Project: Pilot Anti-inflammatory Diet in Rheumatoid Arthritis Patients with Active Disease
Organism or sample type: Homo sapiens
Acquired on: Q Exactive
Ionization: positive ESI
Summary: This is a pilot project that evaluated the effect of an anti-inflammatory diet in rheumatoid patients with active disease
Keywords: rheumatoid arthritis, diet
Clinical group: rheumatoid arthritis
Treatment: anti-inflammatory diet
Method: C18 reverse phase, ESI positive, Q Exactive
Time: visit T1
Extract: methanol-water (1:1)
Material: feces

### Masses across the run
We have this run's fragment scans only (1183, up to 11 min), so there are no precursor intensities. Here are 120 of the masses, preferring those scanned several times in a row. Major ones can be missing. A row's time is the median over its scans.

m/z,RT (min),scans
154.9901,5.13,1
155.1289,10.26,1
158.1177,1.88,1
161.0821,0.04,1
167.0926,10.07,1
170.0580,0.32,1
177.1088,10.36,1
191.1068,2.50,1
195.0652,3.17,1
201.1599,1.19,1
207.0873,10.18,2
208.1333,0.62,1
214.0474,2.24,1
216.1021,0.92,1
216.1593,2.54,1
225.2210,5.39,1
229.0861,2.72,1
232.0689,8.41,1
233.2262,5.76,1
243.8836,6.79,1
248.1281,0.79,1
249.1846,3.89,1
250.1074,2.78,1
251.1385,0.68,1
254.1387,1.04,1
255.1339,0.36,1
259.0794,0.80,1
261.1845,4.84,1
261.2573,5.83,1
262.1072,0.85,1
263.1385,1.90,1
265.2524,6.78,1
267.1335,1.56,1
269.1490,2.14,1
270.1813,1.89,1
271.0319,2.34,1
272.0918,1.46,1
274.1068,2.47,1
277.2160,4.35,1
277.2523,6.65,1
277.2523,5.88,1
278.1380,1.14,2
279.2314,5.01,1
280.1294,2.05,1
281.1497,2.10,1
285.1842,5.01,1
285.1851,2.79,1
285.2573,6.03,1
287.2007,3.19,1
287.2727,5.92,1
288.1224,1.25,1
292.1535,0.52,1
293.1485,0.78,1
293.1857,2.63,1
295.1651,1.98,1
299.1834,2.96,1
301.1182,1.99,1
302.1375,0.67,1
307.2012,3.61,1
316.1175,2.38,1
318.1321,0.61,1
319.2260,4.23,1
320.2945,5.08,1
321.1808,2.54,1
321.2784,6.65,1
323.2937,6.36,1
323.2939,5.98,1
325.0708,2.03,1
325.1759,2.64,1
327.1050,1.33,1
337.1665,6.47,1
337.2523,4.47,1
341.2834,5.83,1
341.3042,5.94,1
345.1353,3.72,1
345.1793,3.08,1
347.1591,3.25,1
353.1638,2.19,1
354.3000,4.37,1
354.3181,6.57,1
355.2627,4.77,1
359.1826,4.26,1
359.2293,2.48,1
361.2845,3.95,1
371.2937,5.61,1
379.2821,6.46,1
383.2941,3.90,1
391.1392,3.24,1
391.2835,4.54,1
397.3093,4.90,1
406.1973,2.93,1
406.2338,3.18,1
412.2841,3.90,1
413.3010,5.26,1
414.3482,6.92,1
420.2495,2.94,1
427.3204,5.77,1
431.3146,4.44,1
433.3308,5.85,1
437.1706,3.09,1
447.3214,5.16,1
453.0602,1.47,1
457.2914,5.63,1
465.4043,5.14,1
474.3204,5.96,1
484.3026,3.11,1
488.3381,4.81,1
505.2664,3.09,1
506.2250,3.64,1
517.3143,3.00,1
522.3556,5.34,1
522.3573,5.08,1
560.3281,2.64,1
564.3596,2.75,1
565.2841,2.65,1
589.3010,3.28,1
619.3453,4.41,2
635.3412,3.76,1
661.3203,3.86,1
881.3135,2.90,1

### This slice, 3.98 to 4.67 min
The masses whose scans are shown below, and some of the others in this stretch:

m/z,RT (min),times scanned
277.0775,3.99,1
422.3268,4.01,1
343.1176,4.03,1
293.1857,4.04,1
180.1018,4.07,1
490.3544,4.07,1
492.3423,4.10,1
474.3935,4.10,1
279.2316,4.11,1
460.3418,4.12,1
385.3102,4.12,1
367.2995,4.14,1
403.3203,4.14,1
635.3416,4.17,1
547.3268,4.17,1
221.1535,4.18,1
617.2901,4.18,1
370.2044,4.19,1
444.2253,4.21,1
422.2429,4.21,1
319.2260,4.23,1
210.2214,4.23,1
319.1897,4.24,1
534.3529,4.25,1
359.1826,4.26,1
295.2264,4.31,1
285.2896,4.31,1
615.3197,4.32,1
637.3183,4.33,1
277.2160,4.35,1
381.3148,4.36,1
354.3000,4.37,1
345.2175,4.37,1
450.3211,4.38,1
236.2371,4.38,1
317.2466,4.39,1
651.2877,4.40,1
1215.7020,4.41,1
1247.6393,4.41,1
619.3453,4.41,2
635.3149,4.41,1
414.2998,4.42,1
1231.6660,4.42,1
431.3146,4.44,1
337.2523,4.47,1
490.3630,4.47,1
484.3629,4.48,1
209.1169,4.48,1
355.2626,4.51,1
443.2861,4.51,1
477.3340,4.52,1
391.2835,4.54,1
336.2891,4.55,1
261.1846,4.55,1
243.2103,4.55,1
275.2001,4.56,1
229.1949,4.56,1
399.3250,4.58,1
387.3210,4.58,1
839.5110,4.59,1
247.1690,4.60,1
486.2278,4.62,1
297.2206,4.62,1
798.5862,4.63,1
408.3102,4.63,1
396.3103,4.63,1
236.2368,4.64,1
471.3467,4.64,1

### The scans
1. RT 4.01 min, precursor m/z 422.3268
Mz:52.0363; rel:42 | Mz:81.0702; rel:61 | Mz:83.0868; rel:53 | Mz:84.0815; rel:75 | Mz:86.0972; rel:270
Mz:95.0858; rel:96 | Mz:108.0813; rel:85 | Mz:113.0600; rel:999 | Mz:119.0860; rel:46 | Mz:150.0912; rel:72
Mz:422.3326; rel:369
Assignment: Ion formula probably C25H44NO4+. Confidence 0.67.
Assigned peaks: 81.0702 C6H9+; 84.0815 C5H10N+; 86.0972 C5H12N+; 95.0858 C7H11+; 108.0813 C7H10N+; 113.0600 C6H9O2+; 119.0860 C9H11+; 150.0912 C9H12NO+

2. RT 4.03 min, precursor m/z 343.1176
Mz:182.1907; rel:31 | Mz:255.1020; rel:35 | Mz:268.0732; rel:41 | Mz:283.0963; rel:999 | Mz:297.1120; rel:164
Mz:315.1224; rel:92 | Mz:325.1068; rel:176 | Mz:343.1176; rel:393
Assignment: The ion is C19H19O6+. Confidence 1.00.
Assigned peaks: 283.0963 C17H15O4+ loss of C2H4O2; 297.1120 C18H17O4+ loss of CH2O2; 315.1224 C18H19O5+ loss of CO; 325.1068 C19H17O5+ loss of H2O; 343.1176 C19H19O6+ precursor

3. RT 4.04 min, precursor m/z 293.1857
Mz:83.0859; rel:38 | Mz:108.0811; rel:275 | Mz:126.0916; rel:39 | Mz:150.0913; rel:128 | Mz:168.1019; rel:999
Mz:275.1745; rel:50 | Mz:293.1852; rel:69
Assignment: The ion is C16H25N2O3+. Confidence 0.98.
Assigned peaks: 108.0811 C7H10N+; 150.0913 C9H12NO+; 168.1019 C9H14NO2+; 293.1852 C16H25N2O3+ precursor

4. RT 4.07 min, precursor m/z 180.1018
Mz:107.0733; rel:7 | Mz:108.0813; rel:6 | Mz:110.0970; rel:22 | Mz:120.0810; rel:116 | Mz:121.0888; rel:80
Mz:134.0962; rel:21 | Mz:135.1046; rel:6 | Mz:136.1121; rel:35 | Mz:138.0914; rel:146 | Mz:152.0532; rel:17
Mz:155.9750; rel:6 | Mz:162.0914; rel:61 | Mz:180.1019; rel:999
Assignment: The ion is C10H14NO2+. Confidence 0.99.
Assigned peaks: 108.0813 C7H10N+ loss of C3H4O2; 110.0970 C7H12N+ loss of C3H2O2; 120.0810 C8H10N+ loss of C2H4O2; 121.0888 C8H11N+•; 134.0962 C9H12N+ loss of CH2O2; 136.1121 C9H14N+ loss of CO2; 138.0914 C8H12NO+ loss of C2H2O; 162.0914 C10H12NO+ loss of H2O; 180.1019 C10H14NO2+ precursor

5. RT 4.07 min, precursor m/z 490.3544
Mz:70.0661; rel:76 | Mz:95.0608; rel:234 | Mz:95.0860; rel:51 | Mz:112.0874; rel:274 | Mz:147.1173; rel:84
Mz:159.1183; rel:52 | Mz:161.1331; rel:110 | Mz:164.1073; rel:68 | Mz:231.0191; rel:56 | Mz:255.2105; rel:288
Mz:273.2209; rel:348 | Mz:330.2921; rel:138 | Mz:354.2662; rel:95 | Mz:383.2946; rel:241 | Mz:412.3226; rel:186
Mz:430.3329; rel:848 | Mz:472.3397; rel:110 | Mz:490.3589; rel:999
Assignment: Fragments with one fitting formula: 164.1073 C10H14NO+, 161.1331 C12H17+, 147.1173 C11H15+, 112.0874 C5H10N3+, 95.0860 C7H11+, 95.0608 C5H7N2+.

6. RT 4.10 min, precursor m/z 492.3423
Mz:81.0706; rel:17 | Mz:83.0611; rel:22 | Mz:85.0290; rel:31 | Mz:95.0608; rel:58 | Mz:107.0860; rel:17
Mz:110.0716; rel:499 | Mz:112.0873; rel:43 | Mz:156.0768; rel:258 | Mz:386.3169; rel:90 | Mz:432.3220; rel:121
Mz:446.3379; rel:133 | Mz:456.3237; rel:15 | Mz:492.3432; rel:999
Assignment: The ion is C27H46N3O5+. Confidence 0.99. Likely class: Carboxylic acids and derivatives.
Assigned peaks: 83.0611 C4H7N2+; 85.0290 C4H5O2+; 95.0608 C5H7N2+; 110.0716 C5H8N3+; 112.0873 C5H10N3+; 156.0768 C6H10N3O2+; 386.3169 C24H40N3O+; 432.3220 C25H42N3O3+ loss of C2H4O2; 446.3379 C26H44N3O3+ loss of CH2O2; 492.3432 C27H46N3O5+ precursor

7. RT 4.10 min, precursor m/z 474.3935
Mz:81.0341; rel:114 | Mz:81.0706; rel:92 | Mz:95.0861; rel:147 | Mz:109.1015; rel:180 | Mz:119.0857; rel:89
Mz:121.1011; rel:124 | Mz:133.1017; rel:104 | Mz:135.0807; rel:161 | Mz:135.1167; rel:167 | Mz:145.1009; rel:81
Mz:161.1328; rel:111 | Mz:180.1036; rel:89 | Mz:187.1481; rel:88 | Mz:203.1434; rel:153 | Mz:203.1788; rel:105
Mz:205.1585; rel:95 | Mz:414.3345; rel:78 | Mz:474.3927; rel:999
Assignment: The ion is C30H52NO3+. Confidence 0.98. Likely class: Prenol lipids.
Assigned peaks: 81.0341 C5H5O+; 81.0706 C6H9+; 95.0861 C7H11+; 109.1015 C8H13+; 119.0857 C9H11+; 121.1011 C9H13+; 133.1017 C10H13+; 135.0807 C9H11O+; 135.1167 C10H15+; 145.1009 C11H13+; 161.1328 C12H17+; 187.1481 C14H19+; 203.1434 C14H19O+; 203.1788 C15H23+; 205.1585 C14H21O+; 474.3927 C30H52NO3+ precursor

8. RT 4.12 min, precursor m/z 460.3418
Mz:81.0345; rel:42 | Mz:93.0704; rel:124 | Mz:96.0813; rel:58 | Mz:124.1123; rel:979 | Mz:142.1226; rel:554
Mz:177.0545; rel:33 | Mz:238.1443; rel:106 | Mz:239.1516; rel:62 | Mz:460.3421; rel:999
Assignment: The ion is C28H46NO4+. Confidence 0.98.
Assigned peaks: 81.0345 C5H5O+; 93.0704 C7H9+; 96.0813 C6H10N+; 124.1123 C8H14N+; 142.1226 C8H16NO+; 238.1443 C13H20NO3+; 460.3421 C28H46NO4+ precursor

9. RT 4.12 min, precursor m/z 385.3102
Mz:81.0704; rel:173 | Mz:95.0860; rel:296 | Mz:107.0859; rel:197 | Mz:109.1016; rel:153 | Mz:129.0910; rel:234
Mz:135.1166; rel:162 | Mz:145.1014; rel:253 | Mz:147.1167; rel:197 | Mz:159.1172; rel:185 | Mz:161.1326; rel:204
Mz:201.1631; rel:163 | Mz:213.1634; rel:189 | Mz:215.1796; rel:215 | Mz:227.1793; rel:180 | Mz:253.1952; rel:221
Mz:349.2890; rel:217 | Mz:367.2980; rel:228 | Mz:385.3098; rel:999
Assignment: The ion is C26H41O2+. Confidence 1.00. Likely class: Steroids and steroid derivatives.
Assigned peaks: 81.0704 C6H9+; 95.0860 C7H11+; 107.0859 C8H11+; 109.1016 C8H13+; 129.0910 C7H13O2+; 135.1166 C10H15+; 145.1014 C11H13+; 147.1167 C11H15+; 159.1172 C12H15+; 161.1326 C12H17+; 201.1631 C15H21+; 213.1634 C16H21+; 215.1796 C16H23+; 227.1793 C17H23+; 253.1952 C19H25+; 349.2890 C26H37+ loss of 2 H2O; 385.3098 C26H41O2+ precursor

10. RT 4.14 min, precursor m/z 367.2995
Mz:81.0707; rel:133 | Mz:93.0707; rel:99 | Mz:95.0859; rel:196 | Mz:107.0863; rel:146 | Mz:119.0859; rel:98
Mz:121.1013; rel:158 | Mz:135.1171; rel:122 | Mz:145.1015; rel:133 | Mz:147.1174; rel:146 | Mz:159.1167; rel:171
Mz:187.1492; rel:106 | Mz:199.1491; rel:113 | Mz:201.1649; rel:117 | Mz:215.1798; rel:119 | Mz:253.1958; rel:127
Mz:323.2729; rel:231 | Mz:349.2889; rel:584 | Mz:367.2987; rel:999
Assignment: The ion is C26H39O+. Confidence 0.97. Likely class: Steroids and steroid derivatives.
Assigned peaks: 81.0707 C6H9+; 93.0707 C7H9+; 95.0859 C7H11+; 107.0863 C8H11+; 119.0859 C9H11+; 121.1013 C9H13+; 135.1171 C10H15+; 145.1015 C11H13+; 147.1174 C11H15+; 159.1167 C12H15+; 187.1492 C14H19+; 199.1491 C15H19+; 201.1649 C15H21+; 215.1798 C16H23+; 253.1958 C19H25+; 323.2729 C24H35+ loss of C2H4O; 349.2889 C26H37+ loss of H2O; 367.2987 C26H39O+ precursor
Structure candidates for C26H42O3 [M+H-2H2O]+, most likely first: 11% CCC(=O)CCC(C)C1CCC2C3C(O)C=C4CC(O)CCC4(C)C3CCC12C (in silico); 5% CC12CCC(O)CC1=CCC1C2CCC2(C)C(CCCC3(O)CCOC3)CCC12; 3% C=CC(=O)CCC(C)C1CCC2C3CC(O)C4CC(O)CCC4(C)C3CCC12C (in silico); 81% something else

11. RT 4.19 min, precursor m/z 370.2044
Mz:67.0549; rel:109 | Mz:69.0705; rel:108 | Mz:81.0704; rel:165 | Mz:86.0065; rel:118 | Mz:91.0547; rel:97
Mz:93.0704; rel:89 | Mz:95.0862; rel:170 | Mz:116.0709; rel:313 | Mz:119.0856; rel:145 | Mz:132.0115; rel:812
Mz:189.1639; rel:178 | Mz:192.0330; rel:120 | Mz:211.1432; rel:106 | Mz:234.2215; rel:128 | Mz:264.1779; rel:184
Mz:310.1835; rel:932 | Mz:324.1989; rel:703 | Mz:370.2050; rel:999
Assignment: Likely formula C19H31NO4S ([M+H]+, ion C19H32NO4S+). Confidence 0.87. Likely class: Carboxylic acids and derivatives.
Assigned peaks: 67.0549 C5H7+; 69.0705 C5H9+; 81.0704 C6H9+; 86.0065 C3H4NS+; 91.0547 C7H7+; 93.0704 C7H9+; 95.0862 C7H11+; 116.0709 C5H10NO2+; 119.0856 C9H11+; 132.0115 C4H6NO2S+; 189.1639 C14H21+; 192.0330 C6H10NO4S+; 234.2215 C16H28N+; 264.1779 C16H26NS+; 310.1835 C17H28NO2S+ loss of C2H4O2; 324.1989 C18H30NO2S+ loss of CH2O2; 370.2050 C19H32NO4S+ precursor

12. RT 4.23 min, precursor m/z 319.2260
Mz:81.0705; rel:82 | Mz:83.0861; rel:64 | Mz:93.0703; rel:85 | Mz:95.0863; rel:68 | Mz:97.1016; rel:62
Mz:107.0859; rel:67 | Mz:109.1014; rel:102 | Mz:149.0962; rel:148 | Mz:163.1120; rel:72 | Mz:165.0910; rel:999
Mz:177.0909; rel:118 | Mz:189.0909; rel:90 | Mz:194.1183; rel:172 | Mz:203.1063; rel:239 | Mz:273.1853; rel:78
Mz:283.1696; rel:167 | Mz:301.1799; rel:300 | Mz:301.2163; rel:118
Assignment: The ion is C20H31O3+. Confidence 0.99.
Assigned peaks: 81.0705 C6H9+; 83.0861 C6H11+; 93.0703 C7H9+; 95.0863 C7H11+; 97.1016 C7H13+; 107.0859 C8H11+; 109.1014 C8H13+; 149.0962 C10H13O+; 163.1120 C11H15O+; 165.0910 C10H13O2+; 177.0909 C11H13O2+; 189.0909 C12H13O2+; 203.1063 C13H15O2+; 273.1853 C18H25O2+ loss of C2H6O; 301.2163 C20H29O2+ loss of H2O
Structure candidates for C20H32O4 [M+H-H2O]+, most likely first: 24% CC1(C(=O)O)CCCC2(C)C3CCC4CC3(CCC12)CC4(O)CO; 76% something else

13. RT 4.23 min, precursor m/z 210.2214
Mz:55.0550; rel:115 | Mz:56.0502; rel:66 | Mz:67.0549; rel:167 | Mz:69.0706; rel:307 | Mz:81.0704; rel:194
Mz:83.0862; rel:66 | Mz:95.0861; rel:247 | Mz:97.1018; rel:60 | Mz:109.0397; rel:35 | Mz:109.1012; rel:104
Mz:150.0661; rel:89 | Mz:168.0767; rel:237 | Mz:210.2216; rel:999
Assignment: Likely formula C14H27N ([M+H]+, ion C14H28N+). Confidence 0.77.
Assigned peaks: 55.0550 C4H7+; 56.0502 C3H6N+; 67.0549 C5H7+; 69.0706 C5H9+; 81.0704 C6H9+; 83.0862 C6H11+; 95.0861 C7H11+; 97.1018 C7H13+; 109.1012 C8H13+; 210.2216 C14H28N+ precursor
Structure candidates for C14H27N [M+H]+, most likely first: 12% C=CCCCCCCC=CCCCCN (in silico); 88% something else

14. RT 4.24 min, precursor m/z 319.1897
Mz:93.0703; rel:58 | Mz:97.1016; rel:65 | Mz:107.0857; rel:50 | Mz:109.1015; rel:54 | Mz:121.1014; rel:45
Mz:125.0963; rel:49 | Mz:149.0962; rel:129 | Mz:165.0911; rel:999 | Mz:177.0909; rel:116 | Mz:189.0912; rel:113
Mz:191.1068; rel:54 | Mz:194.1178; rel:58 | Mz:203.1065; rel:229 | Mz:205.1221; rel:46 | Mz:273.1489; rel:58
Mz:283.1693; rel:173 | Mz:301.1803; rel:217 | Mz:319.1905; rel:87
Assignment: The ion is C19H27O4+. Confidence 1.00.
Assigned peaks: 93.0703 C7H9+; 97.1016 C7H13+; 107.0857 C8H11+; 109.1015 C8H13+; 121.1014 C9H13+; 125.0963 C8H13O+; 149.0962 C10H13O+; 165.0911 C10H13O2+; 177.0909 C11H13O2+; 189.0912 C12H13O2+; 191.1068 C12H15O2+; 203.1065 C13H15O2+; 205.1221 C13H17O2+; 273.1489 C17H21O3+ loss of C2H6O; 283.1693 C19H23O2+ loss of 2 H2O; 301.1803 C19H25O3+ loss of H2O; 319.1905 C19H27O4+ precursor

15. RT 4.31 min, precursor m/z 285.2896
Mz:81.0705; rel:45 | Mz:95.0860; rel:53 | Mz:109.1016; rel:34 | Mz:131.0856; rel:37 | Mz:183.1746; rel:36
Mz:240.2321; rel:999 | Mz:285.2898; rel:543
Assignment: [M+H]+ of C17H36N2O; probably N-[3-(Dimethylamino)propyl]dodecanamide, CCCCCCCCCCCC(=O)NCCCN(C)C or a near isomer. Confidence 0.86. Likely class: Fatty Acyls.
Assigned peaks: 81.0705 C6H9+; 95.0860 C7H11+; 240.2321 C15H30NO+ loss of C2H7N; 285.2898 C17H37N2O+ precursor

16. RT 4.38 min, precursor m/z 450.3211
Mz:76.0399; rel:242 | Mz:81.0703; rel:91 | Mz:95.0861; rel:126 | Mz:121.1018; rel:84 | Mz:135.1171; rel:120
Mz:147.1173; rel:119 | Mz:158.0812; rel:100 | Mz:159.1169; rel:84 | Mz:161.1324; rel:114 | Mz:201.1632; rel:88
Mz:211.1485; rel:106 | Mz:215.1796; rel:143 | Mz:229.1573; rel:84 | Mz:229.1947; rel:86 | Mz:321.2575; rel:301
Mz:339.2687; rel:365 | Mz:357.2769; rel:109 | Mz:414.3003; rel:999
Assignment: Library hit: Glycoursodeoxycholic acid; C26H43NO5; [M+H]+; C1CC(C(C)CCC(=O)NCC(=O)O)C2(C)CCC3C(C(O)CC4CC(O)CCC43C)C12. The spectrum does not separate it from glycodeoxycholic acid (CC(CCC(=O)NCC(=O)O)C1CCC2C3CCC4CC(O)CCC4(C)C3CC(O)C12C). Belongs to Lipids and lipid-like molecules / Steroids and steroid derivatives.
Assigned peaks: 76.0399 C2H6NO2+; 81.0703 C6H9+; 95.0861 C7H11+; 121.1018 C9H13+; 135.1171 C10H15+; 147.1173 C11H15+; 158.0812 C7H12NO3+; 159.1169 C12H15+; 161.1324 C12H17+; 201.1632 C15H21+; 211.1485 C16H19+; 215.1796 C16H23+; 321.2575 C24H33+; 339.2687 C24H35O+; 414.3003 C26H40NO3+ loss of 2 H2O

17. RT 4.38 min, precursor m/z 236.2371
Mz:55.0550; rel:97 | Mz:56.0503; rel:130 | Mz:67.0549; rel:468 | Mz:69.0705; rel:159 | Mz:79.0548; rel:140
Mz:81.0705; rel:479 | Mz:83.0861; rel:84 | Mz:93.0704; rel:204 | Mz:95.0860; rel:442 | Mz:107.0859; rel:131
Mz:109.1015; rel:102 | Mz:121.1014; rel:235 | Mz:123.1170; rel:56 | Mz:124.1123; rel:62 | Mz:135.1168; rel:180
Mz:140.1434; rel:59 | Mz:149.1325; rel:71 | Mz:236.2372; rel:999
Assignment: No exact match. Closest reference: FA 16:1 ([M+H-H2O]+ 237.2213), shifted by -0.9840 (+HN -O). 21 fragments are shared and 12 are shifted. That gives C16H30N+. Probably O replaced by NH (such as acid to amide); the site is not known. The link is tentative.
Assigned peaks: 55.0550 C4H7+; 56.0503 C3H6N+; 67.0549 C5H7+; 69.0705 C5H9+; 79.0548 C6H7+; 81.0705 C6H9+; 83.0861 C6H11+; 93.0704 C7H9+; 95.0860 C7H11+; 107.0859 C8H11+; 109.1015 C8H13+; 121.1014 C9H13+; 123.1170 C9H15+; 124.1123 C8H14N+; 135.1168 C10H15+; 149.1325 C11H17+ loss of C5H13N; 236.2372 C16H30N+ precursor

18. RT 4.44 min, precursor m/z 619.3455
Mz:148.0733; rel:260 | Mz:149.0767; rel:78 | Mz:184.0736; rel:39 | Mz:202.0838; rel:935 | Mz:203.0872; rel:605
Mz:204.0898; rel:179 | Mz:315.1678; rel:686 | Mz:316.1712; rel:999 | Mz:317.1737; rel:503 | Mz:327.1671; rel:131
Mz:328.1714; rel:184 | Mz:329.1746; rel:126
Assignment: [M+Na]+ of C33H48N4O6, probably Stercobilinogen, CCC1C(=O)NC(Cc2[nH]c(Cc3[nH]c(CC4NC(=O)C(C)C4CC)c(C)c3CCC(=O)O)c(CCC(=O)O)c2C)C1C. Confidence 0.73.
Assigned peaks: 148.0733 C7H11NNaO+; 202.0838 C10H13NNaO2+; 316.1712 C22H22NO+; 327.1671 C14H23N4O5+; 328.1714 C23H22NO+
Structure candidates for C33H48N4O6 [M+Na]+, most likely first: 73% Stercobilinogen, CCC1C(=O)NC(Cc2[nH]c(Cc3[nH]c(CC4NC(=O)C(C)C4CC)c(C)c3CCC(=O)O)c(CCC(=O)O)c2C)C1C; 27% something else

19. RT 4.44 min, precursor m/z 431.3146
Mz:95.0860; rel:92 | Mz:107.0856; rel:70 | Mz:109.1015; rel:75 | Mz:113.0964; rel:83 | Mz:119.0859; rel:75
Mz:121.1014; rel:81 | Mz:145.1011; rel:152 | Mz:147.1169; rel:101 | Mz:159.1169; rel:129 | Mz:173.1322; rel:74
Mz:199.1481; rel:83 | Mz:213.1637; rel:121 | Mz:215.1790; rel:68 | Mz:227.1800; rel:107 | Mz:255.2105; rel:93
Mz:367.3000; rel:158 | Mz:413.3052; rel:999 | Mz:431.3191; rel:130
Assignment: The ion is C27H43O4+. Confidence 1.00. Likely class: Steroids and steroid derivatives.
Assigned peaks: 95.0860 C7H11+; 107.0856 C8H11+; 109.1015 C8H13+; 113.0964 C7H13O+; 119.0859 C9H11+; 121.1014 C9H13+; 145.1011 C11H13+; 147.1169 C11H15+; 159.1169 C12H15+; 173.1322 C13H17+; 199.1481 C15H19+; 213.1637 C16H21+; 215.1790 C16H23+; 227.1800 C17H23+; 255.2105 C19H27+; 367.3000 C26H39O+ loss of CH2O2 + H2O; 413.3052 C27H41O3+ loss of H2O; 431.3191 C27H43O4+ precursor

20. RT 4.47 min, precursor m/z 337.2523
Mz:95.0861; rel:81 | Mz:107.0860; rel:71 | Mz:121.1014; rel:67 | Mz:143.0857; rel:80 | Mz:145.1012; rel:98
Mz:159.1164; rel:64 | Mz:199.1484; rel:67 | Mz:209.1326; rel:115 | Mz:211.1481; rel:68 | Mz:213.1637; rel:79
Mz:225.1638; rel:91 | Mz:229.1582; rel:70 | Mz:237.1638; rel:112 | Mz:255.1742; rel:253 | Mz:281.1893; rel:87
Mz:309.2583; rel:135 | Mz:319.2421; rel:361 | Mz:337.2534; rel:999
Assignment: The ion is C24H33O+. Confidence 0.90.
Assigned peaks: 95.0861 C7H11+; 107.0860 C8H11+; 121.1014 C9H13+; 143.0857 C11H11+; 145.1012 C11H13+; 159.1164 C12H15+; 199.1484 C15H19+; 209.1326 C16H17+; 211.1481 C16H19+; 213.1637 C16H21+; 225.1638 C17H21+; 229.1582 C16H21O+; 237.1638 C18H21+; 255.1742 C18H23O+ loss of C6H10; 309.2583 C23H33+ loss of CO; 319.2421 C24H31+ loss of H2O; 337.2534 C24H33O+ precursor

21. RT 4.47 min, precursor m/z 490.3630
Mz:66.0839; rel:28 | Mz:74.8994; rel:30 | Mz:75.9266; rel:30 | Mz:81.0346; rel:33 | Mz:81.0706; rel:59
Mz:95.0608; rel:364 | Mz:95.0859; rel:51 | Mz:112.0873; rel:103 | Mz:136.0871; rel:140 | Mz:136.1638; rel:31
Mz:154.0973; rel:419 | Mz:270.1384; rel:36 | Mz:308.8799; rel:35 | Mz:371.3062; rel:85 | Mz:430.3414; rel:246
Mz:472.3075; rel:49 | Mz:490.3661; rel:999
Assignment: Ion formula probably C28H48N3O4+. Confidence 0.51.
Assigned peaks: 81.0346 C5H5O+; 81.0706 C6H9+; 95.0608 C5H7N2+; 95.0859 C7H11+; 112.0873 C5H10N3+; 136.0871 C7H10N3+; 154.0973 C7H12N3O+; 371.3062 C24H39N2O+; 490.3661 C28H48N3O4+ precursor

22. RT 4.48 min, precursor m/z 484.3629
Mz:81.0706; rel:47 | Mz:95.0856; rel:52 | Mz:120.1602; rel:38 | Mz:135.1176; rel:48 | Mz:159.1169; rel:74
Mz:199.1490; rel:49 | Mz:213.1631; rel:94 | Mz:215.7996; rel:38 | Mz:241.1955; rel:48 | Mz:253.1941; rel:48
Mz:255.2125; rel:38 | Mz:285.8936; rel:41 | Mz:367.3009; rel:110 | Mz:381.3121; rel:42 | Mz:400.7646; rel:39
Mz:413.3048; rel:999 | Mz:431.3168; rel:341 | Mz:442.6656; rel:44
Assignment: Likely formula C27H46O6 ([M+NH4]+, ion C27H50NO6+). Confidence 0.91. Likely class: Steroids and steroid derivatives.
Assigned peaks: 81.0706 C6H9+; 95.0856 C7H11+; 135.1176 C10H15+; 159.1169 C12H15+; 199.1490 C15H19+; 241.1955 C18H25+; 367.3009 C26H39O+; 413.3048 C27H41O3+; 431.3168 C27H43O4+ loss of 2 H2O + NH3
Structure candidates for C27H46O6 [M+NH4]+, most likely first: 24% CC(CCC(O)C(C)C(=O)O)C1CCC2C3C(O)CC4CC(O)CCC4(C)C3CC(O)C12C; 13% CC(CCCC(CO)C(=O)O)C1CCC2C3C(O)CC4CC(O)CCC4(C)C3CC(O)C12C; 4% CC(CC(O)CC(C)C1CCC2C3C(O)CC4CC(O)CCC4(C)C3CC(O)C12C)C(=O)O; 3% CC(CCCC(C)C1CCC2C3C(O)CC4CC(O)C(O)CC4(C)C3CC(O)C12C)C(=O)O; 56% something else

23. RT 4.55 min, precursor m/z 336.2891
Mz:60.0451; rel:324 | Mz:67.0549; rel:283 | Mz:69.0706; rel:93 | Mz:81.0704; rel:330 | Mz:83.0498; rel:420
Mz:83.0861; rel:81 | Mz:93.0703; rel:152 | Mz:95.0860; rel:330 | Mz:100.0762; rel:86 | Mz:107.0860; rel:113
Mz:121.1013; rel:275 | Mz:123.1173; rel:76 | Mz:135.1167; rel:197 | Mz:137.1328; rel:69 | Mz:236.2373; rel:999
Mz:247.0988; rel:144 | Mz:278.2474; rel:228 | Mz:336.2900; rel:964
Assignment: The ion is C21H38NO2+. Confidence 0.99.
Assigned peaks: 60.0451 C2H6NO+; 67.0549 C5H7+; 69.0706 C5H9+; 81.0704 C6H9+; 83.0498 C5H7O+; 83.0861 C6H11+; 93.0703 C7H9+; 95.0860 C7H11+; 100.0762 C5H10NO+; 107.0860 C8H11+; 121.1013 C9H13+; 123.1173 C9H15+; 135.1167 C10H15+; 137.1328 C10H17+; 236.2373 C16H30N+; 278.2474 C18H32NO+ loss of C3H6O; 336.2900 C21H38NO2+ precursor

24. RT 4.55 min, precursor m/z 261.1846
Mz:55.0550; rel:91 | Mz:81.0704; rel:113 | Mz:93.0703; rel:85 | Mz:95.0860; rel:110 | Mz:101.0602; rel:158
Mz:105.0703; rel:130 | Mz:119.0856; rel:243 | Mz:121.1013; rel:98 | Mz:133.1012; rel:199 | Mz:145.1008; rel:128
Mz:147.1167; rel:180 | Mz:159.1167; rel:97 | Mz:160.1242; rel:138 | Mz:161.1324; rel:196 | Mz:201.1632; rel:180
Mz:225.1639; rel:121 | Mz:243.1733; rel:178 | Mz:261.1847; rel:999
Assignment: The ion is C17H25O2+. Confidence 1.00.
Assigned peaks: 55.0550 C4H7+; 81.0704 C6H9+; 93.0703 C7H9+; 95.0860 C7H11+; 101.0602 C5H9O2+; 105.0703 C8H9+; 119.0856 C9H11+; 121.1013 C9H13+; 133.1012 C10H13+; 145.1008 C11H13+; 147.1167 C11H15+; 159.1167 C12H15+; 160.1242 C12H16+•; 161.1324 C12H17+; 201.1632 C15H21+ loss of C2H4O2; 225.1639 C17H21+ loss of 2 H2O; 261.1847 C17H25O2+ precursor

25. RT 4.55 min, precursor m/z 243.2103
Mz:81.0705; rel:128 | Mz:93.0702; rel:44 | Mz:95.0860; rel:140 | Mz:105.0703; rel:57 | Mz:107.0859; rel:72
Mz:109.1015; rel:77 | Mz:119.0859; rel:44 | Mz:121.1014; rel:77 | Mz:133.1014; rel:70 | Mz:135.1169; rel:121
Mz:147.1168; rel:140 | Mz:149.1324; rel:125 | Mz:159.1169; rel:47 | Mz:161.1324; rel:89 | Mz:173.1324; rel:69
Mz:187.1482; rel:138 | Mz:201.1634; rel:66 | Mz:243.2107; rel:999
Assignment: The ion is C18H27+. Confidence 1.00.
Assigned peaks: 81.0705 C6H9+; 93.0702 C7H9+; 95.0860 C7H11+; 105.0703 C8H9+; 107.0859 C8H11+; 109.1015 C8H13+; 119.0859 C9H11+; 121.1014 C9H13+; 133.1014 C10H13+; 135.1169 C10H15+; 147.1168 C11H15+ loss of C7H12; 149.1324 C11H17+ loss of C7H10; 159.1169 C12H15+ loss of C6H12; 161.1324 C12H17+ loss of C6H10; 173.1324 C13H17+ loss of C5H10; 187.1482 C14H19+ loss of C4H8; 201.1634 C15H21+ loss of C3H6; 243.2107 C18H27+ precursor

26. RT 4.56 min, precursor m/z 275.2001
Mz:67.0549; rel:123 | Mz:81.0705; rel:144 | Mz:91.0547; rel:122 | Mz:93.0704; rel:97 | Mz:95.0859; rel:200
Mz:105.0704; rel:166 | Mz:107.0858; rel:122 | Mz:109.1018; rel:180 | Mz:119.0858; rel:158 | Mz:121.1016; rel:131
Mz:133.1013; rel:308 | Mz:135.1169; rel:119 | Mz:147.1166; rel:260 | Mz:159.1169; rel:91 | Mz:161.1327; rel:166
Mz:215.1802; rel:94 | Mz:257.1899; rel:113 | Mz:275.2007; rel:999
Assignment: The ion is C18H27O2+. Confidence 1.00. Likely class: Fatty Acyls.
Assigned peaks: 67.0549 C5H7+; 81.0705 C6H9+; 91.0547 C7H7+; 93.0704 C7H9+; 95.0859 C7H11+; 105.0704 C8H9+; 107.0858 C8H11+; 109.1018 C8H13+; 119.0858 C9H11+; 121.1016 C9H13+; 133.1013 C10H13+; 135.1169 C10H15+; 147.1166 C11H15+; 159.1169 C12H15+; 161.1327 C12H17+; 215.1802 C16H23+ loss of C2H4O2; 257.1899 C18H25O+ loss of H2O; 275.2007 C18H27O2+ precursor

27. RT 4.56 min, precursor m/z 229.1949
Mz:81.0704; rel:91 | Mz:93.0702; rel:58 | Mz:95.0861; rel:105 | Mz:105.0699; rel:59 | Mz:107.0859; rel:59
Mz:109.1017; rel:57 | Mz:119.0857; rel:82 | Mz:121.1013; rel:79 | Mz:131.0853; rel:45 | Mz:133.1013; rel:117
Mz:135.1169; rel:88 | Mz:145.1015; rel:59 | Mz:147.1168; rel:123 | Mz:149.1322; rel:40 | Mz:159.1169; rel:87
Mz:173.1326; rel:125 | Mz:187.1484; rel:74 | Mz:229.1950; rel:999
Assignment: The ion is C17H25+. Confidence 0.99.
Assigned peaks: 81.0704 C6H9+; 93.0702 C7H9+; 95.0861 C7H11+; 105.0699 C8H9+; 107.0859 C8H11+; 109.1017 C8H13+; 119.0857 C9H11+; 121.1013 C9H13+; 131.0853 C10H11+ loss of C7H14; 133.1013 C10H13+ loss of C7H12; 135.1169 C10H15+ loss of C7H10; 145.1015 C11H13+ loss of C6H12; 147.1168 C11H15+ loss of C6H10; 149.1322 C11H17+ loss of C6H8; 159.1169 C12H15+ loss of C5H10; 173.1326 C13H17+ loss of C4H8; 187.1484 C14H19+ loss of C3H6; 229.1950 C17H25+ precursor

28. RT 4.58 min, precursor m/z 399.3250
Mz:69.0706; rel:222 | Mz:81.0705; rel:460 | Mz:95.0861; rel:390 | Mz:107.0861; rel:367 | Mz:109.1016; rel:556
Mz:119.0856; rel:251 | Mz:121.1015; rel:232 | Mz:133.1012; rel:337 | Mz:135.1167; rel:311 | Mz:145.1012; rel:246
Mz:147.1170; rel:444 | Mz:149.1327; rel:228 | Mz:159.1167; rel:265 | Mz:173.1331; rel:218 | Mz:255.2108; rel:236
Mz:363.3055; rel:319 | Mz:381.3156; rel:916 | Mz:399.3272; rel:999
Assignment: Mass differences fit H2O to 381.3156, 2 H2O to 363.3055. Fragments with one fitting formula: 173.1331 C13H17+, 159.1167 C12H15+, 149.1327 C11H17+, 147.1170 C11H15+, 145.1012 C11H13+, 135.1167 C10H15+, 133.1012 C10H13+, 121.1015 C9H13+, 119.0856 C9H11+, 109.1016 C8H13+, 107.0861 C8H11+, 95.0861 C7H11+, 81.0705 C6H9+, 69.0706 C5H9+.

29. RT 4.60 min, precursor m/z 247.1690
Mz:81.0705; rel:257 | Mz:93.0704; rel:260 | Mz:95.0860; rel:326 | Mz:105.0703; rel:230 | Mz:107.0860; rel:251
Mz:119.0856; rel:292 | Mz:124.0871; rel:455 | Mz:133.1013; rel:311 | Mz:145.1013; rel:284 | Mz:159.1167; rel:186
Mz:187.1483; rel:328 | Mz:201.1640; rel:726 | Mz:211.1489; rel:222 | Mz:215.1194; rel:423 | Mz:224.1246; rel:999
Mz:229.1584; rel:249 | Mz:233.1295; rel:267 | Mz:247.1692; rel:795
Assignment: The ion is C16H23O2+. Confidence 0.98.
Assigned peaks: 81.0705 C6H9+; 93.0704 C7H9+; 95.0860 C7H11+; 105.0703 C8H9+; 107.0860 C8H11+; 119.0856 C9H11+; 133.1013 C10H13+; 145.1013 C11H13+; 159.1167 C12H15+ loss of C4H8O2; 187.1483 C14H19+ loss of C2H4O2; 201.1640 C15H21+ loss of CH2O2; 211.1489 C16H19+ loss of 2 H2O; 229.1584 C16H21O+ loss of H2O; 247.1692 C16H23O2+ precursor

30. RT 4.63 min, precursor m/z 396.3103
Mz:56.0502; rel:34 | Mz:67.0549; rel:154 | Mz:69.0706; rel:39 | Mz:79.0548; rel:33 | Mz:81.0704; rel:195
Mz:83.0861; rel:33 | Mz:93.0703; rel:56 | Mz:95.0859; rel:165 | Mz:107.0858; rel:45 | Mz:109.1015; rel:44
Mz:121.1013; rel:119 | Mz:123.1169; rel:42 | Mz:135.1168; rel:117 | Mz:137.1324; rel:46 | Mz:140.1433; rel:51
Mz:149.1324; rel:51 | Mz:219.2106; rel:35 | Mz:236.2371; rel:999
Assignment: The ion is C23H42NO4+. Confidence 0.94. Likely class: Fatty Acyls.
Assigned peaks: 67.0549 C5H7+; 81.0704 C6H9+; 93.0703 C7H9+; 95.0859 C7H11+; 107.0858 C8H11+; 109.1015 C8H13+; 121.1013 C9H13+; 123.1169 C9H15+; 135.1168 C10H15+; 137.1324 C10H17+; 140.1433 C9H18N+; 149.1324 C11H17+; 236.2371 C16H30N+

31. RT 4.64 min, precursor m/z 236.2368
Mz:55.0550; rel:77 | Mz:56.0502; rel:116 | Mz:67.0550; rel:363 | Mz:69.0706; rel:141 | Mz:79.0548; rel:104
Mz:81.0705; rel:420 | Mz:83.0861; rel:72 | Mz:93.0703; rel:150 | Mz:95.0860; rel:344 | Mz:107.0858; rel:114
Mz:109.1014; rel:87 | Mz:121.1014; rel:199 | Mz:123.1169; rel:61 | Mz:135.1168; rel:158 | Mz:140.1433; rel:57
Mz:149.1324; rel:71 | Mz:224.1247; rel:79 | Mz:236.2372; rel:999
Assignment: The ion is C16H30N+. Confidence 0.99.
Assigned peaks: 55.0550 C4H7+; 56.0502 C3H6N+; 67.0550 C5H7+; 69.0706 C5H9+; 79.0548 C6H7+; 81.0705 C6H9+; 83.0861 C6H11+; 93.0703 C7H9+; 95.0860 C7H11+; 107.0858 C8H11+; 109.1014 C8H13+; 121.1014 C9H13+; 123.1169 C9H15+; 135.1168 C10H15+; 140.1433 C9H18N+ loss of C7H12; 149.1324 C11H17+ loss of C5H13N; 236.2372 C16H30N+ precursor

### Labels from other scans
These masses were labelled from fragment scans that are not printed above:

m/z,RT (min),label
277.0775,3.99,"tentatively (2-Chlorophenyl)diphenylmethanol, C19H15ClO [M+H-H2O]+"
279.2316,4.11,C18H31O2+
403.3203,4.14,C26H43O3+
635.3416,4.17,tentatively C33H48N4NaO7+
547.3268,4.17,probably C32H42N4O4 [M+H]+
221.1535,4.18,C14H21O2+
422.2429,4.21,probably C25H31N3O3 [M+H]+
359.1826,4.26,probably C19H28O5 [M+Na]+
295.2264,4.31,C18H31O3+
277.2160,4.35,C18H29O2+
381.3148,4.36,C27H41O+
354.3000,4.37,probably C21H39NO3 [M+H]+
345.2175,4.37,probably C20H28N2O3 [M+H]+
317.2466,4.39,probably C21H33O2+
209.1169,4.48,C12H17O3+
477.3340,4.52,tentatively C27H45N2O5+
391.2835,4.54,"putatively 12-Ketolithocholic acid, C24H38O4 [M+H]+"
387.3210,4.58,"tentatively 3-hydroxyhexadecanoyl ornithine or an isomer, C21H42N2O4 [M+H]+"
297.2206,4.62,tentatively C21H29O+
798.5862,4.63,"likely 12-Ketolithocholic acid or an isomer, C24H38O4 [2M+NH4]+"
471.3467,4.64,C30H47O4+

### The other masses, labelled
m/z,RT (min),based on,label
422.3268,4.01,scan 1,tentatively C25H44NO4+
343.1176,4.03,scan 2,C19H19O6+
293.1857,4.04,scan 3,C16H25N2O3+
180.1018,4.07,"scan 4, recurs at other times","C10H14NO2+ (perhaps background, or a peak's tail)"
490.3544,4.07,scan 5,unlabelled
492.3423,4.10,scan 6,C27H46N3O5+
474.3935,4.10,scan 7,C30H52NO3+
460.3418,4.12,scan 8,C28H46NO4+
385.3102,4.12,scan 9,C26H41O2+
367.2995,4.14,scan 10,C26H39O+
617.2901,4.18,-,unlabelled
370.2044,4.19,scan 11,probably C19H31NO4S [M+H]+
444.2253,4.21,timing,probably [M+Na]+ of the molecule that gives 422.2429 (C25H31N3O3)
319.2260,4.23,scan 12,C20H31O3+
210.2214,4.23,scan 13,probably C14H27N [M+H]+
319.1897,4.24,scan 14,C19H27O4+
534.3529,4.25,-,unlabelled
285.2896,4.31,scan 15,"likely N-[3-(Dimethylamino)propyl]dodecanamide or an isomer, C17H36N2O [M+H]+, usually a lab contaminant"
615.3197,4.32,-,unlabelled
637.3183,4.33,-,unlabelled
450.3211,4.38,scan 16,"putatively Glycoursodeoxycholic acid or an isomer, C26H43NO5 [M+H]+"
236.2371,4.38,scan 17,C16H30N+
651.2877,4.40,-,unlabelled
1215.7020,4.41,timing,probably [2M+Na]+ of the molecule that gives 619.3453 (likely Stercobilinogen)
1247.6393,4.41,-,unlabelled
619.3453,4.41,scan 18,"likely Stercobilinogen, C33H48N4O6 [M+Na]+"
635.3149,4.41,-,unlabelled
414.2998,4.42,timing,probably [M+H-2H2O]+ of the molecule that gives 450.3211 (putatively Glycoursodeoxycholic acid or an isomer)
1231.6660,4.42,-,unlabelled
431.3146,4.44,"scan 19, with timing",probably [M+H-2H2O]+ of the molecule that gives 484.3629 (C27H46O6)
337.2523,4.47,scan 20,C24H33O+
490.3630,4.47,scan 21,tentatively C28H48N3O4+
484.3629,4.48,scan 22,probably C27H46O6 [M+NH4]+
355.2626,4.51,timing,probably [M+H-2H2O]+ of the molecule that gives 391.2835 (putatively 12-Ketolithocholic acid)
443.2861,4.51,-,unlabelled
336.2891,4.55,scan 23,C21H38NO2+
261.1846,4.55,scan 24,C17H25O2+
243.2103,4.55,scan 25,C18H27+
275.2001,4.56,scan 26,C18H27O2+
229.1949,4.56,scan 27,C17H25+
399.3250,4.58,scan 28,unlabelled
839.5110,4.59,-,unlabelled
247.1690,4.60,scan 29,C16H23O2+
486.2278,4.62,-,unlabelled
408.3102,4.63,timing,probably [M+NH4]+ of the molecule that gives 798.5862 (likely 12-Ketolithocholic acid or an isomer)
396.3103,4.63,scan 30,C23H42NO4+
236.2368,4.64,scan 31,C16H30N+

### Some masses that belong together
- At 4.21 min, 2 masses probably come from one molecule, C25H31N3O3: 422.2429 [M+H]+ and 444.2253 [M+Na]+.
- At 4.38 min, 2 masses probably come from one molecule, putatively Glycoursodeoxycholic acid or an isomer (C26H43NO5): 450.3211 [M+H]+ and 414.2998 [M+H-2H2O]+.
- At 4.41 min, 2 masses probably come from one molecule, likely Stercobilinogen (C33H48N4O6): 619.3453 [M+Na]+ and 1215.7020 [2M+Na]+.
- At 4.48 min, 2 masses probably come from one molecule, C27H46O6: 484.3629 [M+NH4]+ and 431.3146 [M+H-2H2O]+.
- At 4.54 min, 2 masses probably come from one molecule, putatively 12-Ketolithocholic acid (C24H38O4): 391.2835 [M+H]+ and 355.2626 [M+H-2H2O]+.
- At 4.63 min, 2 masses probably come from one molecule, likely 12-Ketolithocholic acid or an isomer (C24H38O4): 798.5862 [2M+NH4]+ and 408.3102 [M+NH4]+.